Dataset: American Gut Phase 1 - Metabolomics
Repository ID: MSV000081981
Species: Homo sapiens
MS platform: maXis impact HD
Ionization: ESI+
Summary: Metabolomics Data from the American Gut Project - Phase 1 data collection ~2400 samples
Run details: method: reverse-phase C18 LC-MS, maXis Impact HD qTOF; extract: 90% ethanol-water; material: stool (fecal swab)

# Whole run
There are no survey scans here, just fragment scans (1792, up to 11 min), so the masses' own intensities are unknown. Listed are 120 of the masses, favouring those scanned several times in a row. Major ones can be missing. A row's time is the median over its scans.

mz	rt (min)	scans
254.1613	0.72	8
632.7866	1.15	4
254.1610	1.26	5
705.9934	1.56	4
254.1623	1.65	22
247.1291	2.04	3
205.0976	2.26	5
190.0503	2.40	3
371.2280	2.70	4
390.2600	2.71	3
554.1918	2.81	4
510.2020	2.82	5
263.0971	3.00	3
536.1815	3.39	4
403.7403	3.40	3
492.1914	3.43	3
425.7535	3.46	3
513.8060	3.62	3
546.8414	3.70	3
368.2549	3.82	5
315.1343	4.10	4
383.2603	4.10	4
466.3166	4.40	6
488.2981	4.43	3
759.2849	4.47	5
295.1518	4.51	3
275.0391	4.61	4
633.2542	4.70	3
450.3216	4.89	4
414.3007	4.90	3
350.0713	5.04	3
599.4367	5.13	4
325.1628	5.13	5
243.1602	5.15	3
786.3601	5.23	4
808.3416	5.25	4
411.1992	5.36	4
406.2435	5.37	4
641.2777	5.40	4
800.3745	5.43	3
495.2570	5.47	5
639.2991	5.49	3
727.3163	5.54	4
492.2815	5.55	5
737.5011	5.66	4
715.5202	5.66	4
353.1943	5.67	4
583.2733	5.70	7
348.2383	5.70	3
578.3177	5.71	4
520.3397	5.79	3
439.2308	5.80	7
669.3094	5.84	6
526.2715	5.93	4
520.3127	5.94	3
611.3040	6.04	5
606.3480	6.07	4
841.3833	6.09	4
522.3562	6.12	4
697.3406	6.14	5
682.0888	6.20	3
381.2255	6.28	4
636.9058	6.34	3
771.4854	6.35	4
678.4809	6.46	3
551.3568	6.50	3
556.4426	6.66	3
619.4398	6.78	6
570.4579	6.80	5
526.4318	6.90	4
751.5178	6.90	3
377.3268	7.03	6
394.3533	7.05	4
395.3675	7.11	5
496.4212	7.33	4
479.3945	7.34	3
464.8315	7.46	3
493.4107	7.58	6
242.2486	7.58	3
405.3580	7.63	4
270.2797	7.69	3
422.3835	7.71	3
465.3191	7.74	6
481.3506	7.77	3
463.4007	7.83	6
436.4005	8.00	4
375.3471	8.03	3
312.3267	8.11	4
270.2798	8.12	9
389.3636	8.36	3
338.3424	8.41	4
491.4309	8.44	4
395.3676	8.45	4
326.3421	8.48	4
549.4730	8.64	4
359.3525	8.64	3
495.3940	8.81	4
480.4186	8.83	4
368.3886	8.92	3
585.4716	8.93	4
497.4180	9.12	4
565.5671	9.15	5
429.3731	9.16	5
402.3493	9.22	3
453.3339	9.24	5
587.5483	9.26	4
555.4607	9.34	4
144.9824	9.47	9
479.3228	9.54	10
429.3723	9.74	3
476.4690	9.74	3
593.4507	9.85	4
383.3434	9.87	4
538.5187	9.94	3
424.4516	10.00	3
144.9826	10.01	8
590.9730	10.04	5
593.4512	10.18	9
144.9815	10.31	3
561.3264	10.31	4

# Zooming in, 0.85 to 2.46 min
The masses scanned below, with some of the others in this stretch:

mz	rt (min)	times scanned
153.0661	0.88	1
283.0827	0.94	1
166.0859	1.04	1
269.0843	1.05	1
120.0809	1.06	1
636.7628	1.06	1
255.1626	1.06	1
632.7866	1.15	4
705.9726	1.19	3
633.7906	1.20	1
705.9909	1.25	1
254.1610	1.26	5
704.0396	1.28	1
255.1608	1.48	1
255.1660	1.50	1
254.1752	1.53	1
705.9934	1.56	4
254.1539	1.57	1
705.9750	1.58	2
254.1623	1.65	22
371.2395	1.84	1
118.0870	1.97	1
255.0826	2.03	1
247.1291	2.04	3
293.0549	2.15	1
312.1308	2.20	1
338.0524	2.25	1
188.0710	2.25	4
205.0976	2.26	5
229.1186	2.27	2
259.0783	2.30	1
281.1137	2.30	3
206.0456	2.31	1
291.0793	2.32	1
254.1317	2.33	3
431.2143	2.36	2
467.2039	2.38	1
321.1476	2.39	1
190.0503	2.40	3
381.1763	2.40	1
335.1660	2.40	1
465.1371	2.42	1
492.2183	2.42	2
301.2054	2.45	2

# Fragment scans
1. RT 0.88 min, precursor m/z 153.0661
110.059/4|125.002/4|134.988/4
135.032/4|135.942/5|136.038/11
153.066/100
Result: C7H9N2O2+; most likely C7H8N2O2 as [M+H]+. No structure assigned.

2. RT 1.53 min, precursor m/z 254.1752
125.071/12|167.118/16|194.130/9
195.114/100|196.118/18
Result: Tentative composition C14H24NO3+. This spectrum alone may not be enough to confirm it.

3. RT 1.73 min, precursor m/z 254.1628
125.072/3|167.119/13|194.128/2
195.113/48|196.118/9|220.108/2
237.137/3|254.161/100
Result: Tentatively Verpacamide A, NC(N)=NCCCC1NC(=O)C2CCCN2C1=O or a related isomer (C11H19N5O2, [M+H]+). Class: Carboxylic acids and derivatives.
Peak formulas, by exact mass:
125.072 C6H9N2O+
194.128 C10H16N3O+ (loss of CH4N2O)
195.113 C10H15N2O2+ (loss of CH5N3)
254.161 C11H20N5O2+ (precursor)

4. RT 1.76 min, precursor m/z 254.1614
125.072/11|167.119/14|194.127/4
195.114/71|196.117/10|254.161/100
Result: Tentatively Verpacamide A, NC(N)=NCCCC1NC(=O)C2CCCN2C1=O or a related isomer (C11H19N5O2, [M+H]+). Class: Carboxylic acids and derivatives. A better scan would help confirm this.
Peak formulas, by exact mass:
194.127 C10H16N3O+ (loss of CH4N2O)
195.114 C10H15N2O2+ (loss of CH5N3)
254.161 C11H20N5O2+ (precursor)

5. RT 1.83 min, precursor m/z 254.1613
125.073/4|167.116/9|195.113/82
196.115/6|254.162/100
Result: Tentatively Verpacamide A, NC(N)=NCCCC1NC(=O)C2CCCN2C1=O or a related isomer (C11H19N5O2, [M+H]+). Class: Carboxylic acids and derivatives. A better scan would help confirm this.
Peak formulas, by exact mass:
167.116 C7H13N5+•
195.113 C10H15N2O2+ (loss of CH5N3)
254.162 C11H20N5O2+ (precursor)

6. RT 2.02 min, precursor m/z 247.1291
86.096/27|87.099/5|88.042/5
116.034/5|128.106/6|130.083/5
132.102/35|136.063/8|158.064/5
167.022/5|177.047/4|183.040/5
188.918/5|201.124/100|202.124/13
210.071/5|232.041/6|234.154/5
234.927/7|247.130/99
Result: Tentative composition C10H19N2O5+. This ion alone may not settle the call.
Peak formulas, by exact mass:
86.096 C5H12N+
116.034 C4H6NO3+
128.106 C7H14NO+
132.102 C6H14NO2+
201.124 C9H17N2O3+ (loss of CH2O2)
247.130 C10H19N2O5+ (precursor)

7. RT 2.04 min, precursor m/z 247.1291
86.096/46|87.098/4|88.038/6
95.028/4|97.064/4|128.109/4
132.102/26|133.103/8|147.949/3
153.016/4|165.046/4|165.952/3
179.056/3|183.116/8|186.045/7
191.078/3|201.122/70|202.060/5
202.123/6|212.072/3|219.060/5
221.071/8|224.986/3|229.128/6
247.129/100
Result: Tentative composition C10H19N2O5+. This ion alone may not settle the call.
Peak formulas, by exact mass:
86.096 C5H12N+
97.064 C6H9O+
132.102 C6H14NO2+
201.122 C9H17N2O3+ (loss of CH2O2)
247.129 C10H19N2O5+ (precursor)

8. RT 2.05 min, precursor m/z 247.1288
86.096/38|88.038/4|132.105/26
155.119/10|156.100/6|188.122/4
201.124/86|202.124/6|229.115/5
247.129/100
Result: Ion formula C10H19N2O5+; adduct and structure open. This ion alone may not settle the call.
Peak formulas, by exact mass:
86.096 C5H12N+
88.038 C3H6NO2+
201.124 C9H17N2O3+ (loss of CH2O2)
247.129 C10H19N2O5+ (precursor)

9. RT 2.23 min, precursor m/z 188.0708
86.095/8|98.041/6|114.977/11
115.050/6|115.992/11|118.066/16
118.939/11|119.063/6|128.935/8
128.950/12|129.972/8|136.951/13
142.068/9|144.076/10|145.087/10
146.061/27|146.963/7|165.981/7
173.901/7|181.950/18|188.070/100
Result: Ion formula C11H10NO2+; adduct and structure open.

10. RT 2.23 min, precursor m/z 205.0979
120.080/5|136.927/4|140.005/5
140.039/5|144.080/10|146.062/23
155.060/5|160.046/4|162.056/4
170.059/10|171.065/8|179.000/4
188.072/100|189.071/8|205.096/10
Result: Ion formula C11H13N2O2+; adduct and structure open. A better scan would help confirm this.

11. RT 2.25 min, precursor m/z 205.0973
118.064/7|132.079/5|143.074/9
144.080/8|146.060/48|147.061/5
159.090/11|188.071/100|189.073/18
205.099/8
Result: C11H12N2O2, seen as [M+H]+. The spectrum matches Tryptophan, NC(Cc1c[nH]c2ccccc12)C(=O)O (MSI level 2). Could also be O=C(O)CNCc1c[nH]c2ccccc12. Compound class: Organoheterocyclic compounds > Indoles and derivatives.
Peak formulas, by exact mass:
144.080 C10H10N+ (loss of CH3NO2)
146.060 C9H8NO+ (loss of C2H5NO)
159.090 C10H11N2+ (loss of CH2O2)
188.071 C11H10NO2+ (loss of NH3)
205.099 C11H13N2O2+ (precursor)

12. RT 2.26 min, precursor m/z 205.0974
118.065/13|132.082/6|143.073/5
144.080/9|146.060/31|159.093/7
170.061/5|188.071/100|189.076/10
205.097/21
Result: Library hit: Tryptophan; C11H12N2O2; [M+H]+; NC(Cc1c[nH]c2ccccc12)C(=O)O. Alternative with the same formula: O=C(O)CNCc1c[nH]c2ccccc12.
Peak formulas, by exact mass:
118.065 C8H8N+ (loss of C3H5NO2)
144.080 C10H10N+ (loss of CH3NO2)
146.060 C9H8NO+ (loss of C2H5NO)
188.071 C11H10NO2+ (loss of NH3)
205.097 C11H13N2O2+ (precursor)

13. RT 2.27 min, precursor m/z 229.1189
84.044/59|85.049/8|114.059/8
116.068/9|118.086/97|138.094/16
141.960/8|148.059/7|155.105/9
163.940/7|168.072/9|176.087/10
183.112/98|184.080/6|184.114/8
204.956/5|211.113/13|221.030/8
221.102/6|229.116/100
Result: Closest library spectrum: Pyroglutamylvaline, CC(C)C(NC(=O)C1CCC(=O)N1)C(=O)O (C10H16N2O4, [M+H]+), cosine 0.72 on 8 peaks; too weak to name it. Formula candidates: C10H17N2O4+ 0.65. If right, neutral C10H16N2O4, [M+H]+. Assuming C10H17N2O4+: fragments: 183.112 C9H15N2O2+, 118.086 C5H12NO2+, 84.044 C4H6NO+.

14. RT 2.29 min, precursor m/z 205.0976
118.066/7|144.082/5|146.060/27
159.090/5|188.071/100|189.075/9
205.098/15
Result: Level 2: Tryptophan | C11H12N2O2 | [M+H]+ | NC(Cc1c[nH]c2ccccc12)C(=O)O Ambiguous: O=C(O)CNCc1c[nH]c2ccccc12 fits too.
Peak formulas, by exact mass:
146.060 C9H8NO+ (loss of C2H5NO)
188.071 C11H10NO2+ (loss of NH3)
205.098 C11H13N2O2+ (precursor)

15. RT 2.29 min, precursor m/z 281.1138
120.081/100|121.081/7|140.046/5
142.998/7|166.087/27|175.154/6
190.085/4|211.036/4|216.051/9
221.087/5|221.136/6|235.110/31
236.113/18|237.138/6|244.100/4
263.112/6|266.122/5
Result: C13H17N2O5+; most likely C13H16N2O5 as [M+H]+. No structure assigned. Class: Carboxylic acids and derivatives.
Structure candidates for C13H16N2O5 [M+H]+, most likely first:
Asp-Phe, NC(CC(=O)O)C(=O)NC(Cc1ccccc1)C(=O)O: 0.20
beta-aspartyl-phenylalanine, NC(CC(=O)NC(Cc1ccccc1)C(=O)O)C(=O)O: 0.20
H-phe-asp-oh, NC(Cc1ccccc1)C(=O)NC(CC(=O)O)C(=O)O: 0.14
none of these: 0.46
Peak formulas, by exact mass:
120.081 C8H10N+
142.998 C5H3O5+
166.087 C9H12NO2+
190.085 C11H12NO2+ (loss of C2H5NO3)
211.036 C8H7N2O5+ (loss of C5H10)

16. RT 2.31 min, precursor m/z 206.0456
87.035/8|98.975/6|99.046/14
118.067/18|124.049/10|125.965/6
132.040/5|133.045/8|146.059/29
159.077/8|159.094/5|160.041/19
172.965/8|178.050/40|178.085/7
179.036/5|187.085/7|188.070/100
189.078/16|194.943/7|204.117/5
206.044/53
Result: Tentative composition C10H8NO4+. A better scan would help confirm this. Much of the strong signal is not assigned to this ion.

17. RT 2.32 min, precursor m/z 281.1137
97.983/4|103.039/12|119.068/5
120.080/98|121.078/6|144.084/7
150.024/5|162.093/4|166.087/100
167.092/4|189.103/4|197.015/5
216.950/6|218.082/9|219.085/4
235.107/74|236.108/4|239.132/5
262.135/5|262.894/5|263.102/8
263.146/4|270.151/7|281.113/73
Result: C13H17N2O5+; most likely C13H16N2O5 as [M+H]+. No structure assigned. A better scan would help confirm this.
Peak formulas, by exact mass:
103.039 C4H7O3+
120.080 C8H10N+
189.103 C11H13N2O+ (loss of C2H4O4)
218.082 C12H12NO3+ (loss of CH5NO2)
235.107 C12H15N2O3+ (loss of CH2O2)
263.102 C13H15N2O4+ (loss of H2O)
281.113 C13H17N2O5+ (precursor)

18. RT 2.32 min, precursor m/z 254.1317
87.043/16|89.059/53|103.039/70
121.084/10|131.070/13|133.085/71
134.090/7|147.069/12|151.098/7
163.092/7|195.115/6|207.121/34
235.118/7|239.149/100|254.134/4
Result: Not annotated.

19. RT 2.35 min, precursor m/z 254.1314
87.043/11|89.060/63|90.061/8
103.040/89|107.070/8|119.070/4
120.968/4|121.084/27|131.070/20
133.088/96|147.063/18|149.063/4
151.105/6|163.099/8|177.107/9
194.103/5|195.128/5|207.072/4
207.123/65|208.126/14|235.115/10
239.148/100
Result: Unknown.

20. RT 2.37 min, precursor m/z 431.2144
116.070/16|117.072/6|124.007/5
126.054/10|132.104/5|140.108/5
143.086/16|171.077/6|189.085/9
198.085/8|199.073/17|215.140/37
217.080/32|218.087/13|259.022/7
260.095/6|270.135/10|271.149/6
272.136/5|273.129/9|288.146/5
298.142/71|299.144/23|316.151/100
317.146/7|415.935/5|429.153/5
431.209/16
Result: C18H31N4O8+; most likely C18H30N4O8 as [M+H]+. No structure assigned. Class: Carboxylic acids and derivatives.
Peak formulas, by exact mass:
116.070 C5H10NO2+
126.054 C6H8NO2+
143.086 C11H11+
199.073 C11H9N3O+•
215.140 C10H19N2O3+
217.080 C8H13N2O5+
271.149 C9H23N2O7+
273.129 C8H21N2O8+
431.209 C18H31N4O8+ (precursor)

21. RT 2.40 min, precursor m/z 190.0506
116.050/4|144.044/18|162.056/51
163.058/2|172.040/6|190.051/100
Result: [M+H]+ of C10H7NO3, probably Kynurenic acid, O=C(O)c1cc(=O)c2ccccc2[nH]1. Class: Quinolines and derivatives.
Structure candidates for C10H7NO3 [M+H]+, most likely first:
Kynurenic acid, O=C(O)c1cc(=O)c2ccccc2[nH]1: 0.79
8-hydroxy-2-quinolinecarboxylic acid, O=C(O)c1ccc2cccc(O)c2n1: 0.05
none of these: 0.16
Peak formulas, by exact mass:
116.050 C8H6N+ (loss of C2H2O3)
144.044 C9H6NO+ (loss of CH2O2)
162.056 C9H8NO2+ (loss of CO)
190.051 C10H8NO3+ (precursor)

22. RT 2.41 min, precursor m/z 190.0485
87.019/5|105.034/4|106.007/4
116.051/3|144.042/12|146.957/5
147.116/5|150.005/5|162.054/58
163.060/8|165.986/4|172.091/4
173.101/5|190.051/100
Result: C10H8NO3+; most likely C10H7NO3 as [M+H]+. No structure assigned. A better scan would help confirm this.
Structure candidates for C10H7NO3 [M+H]+, most likely first:
Kynurenic acid, O=C(O)c1cc(=O)c2ccccc2[nH]1: 0.28
8-hydroxy-2-quinolinecarboxylic acid, O=C(O)c1ccc2cccc(O)c2n1: 0.08
none of these: 0.64
Peak formulas, by exact mass:
105.034 C7H5O+ (loss of C3H3NO2)
162.054 C9H8NO2+ (loss of CO)
190.051 C10H8NO3+ (precursor)

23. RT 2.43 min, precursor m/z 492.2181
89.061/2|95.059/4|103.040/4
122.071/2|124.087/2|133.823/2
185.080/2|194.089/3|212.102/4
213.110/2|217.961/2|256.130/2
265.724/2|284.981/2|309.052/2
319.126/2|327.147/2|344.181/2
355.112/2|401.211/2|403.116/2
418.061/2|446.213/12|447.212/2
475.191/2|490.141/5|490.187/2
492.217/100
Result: Mass differences fit NH3 to 475.191, CH2O2 to 446.213. Fragments with one fitting formula: 122.071 C6H8N3+, 103.040 C4H7O3+.

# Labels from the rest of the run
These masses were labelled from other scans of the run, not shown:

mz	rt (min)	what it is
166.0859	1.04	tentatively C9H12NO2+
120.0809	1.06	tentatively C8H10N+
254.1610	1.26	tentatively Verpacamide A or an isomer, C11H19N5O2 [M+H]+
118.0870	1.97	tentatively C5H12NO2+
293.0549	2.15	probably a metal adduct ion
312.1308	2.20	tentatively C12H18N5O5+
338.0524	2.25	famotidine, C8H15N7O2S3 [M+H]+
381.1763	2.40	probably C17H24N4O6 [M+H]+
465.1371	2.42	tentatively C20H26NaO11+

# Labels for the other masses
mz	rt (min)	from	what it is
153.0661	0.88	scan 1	probably C7H8N2O2 [M+H]+
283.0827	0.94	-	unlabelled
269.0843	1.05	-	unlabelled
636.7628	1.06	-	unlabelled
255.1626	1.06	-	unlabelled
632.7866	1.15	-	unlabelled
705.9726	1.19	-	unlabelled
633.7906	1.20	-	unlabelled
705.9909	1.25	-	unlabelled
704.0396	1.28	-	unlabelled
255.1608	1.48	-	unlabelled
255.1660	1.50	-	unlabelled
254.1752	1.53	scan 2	tentatively C14H24NO3+
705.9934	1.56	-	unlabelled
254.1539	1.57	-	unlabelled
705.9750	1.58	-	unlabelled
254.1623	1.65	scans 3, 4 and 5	tentatively Verpacamide A or an isomer, C11H19N5O2 [M+H]+
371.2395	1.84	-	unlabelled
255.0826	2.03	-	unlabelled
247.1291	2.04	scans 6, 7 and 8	tentatively C10H19N2O5+
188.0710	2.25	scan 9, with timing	probably [M+H-NH3]+ of the molecule that gives 205.0976 (putatively Tryptophan or an isomer)
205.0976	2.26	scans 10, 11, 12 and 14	putatively Tryptophan or an isomer, C11H12N2O2 [M+H]+
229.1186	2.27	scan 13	unlabelled
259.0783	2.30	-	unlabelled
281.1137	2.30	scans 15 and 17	probably C13H16N2O5 [M+H]+
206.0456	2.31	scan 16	tentatively C10H8NO4+ (the spectrum may be mixed)
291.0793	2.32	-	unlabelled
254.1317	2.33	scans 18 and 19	unlabelled
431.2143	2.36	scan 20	probably C18H30N4O8 [M+H]+
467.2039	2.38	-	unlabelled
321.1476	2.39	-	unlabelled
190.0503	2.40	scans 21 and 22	likely Kynurenic acid, C10H7NO3 [M+H]+
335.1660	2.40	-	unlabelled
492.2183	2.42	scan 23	unlabelled
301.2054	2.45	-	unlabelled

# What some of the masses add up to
- At 2.26 min, 2 masses probably come from one molecule, putatively Tryptophan or an isomer (C11H12N2O2): 205.0976 [M+H]+ and 188.0710 [M+H-NH3]+.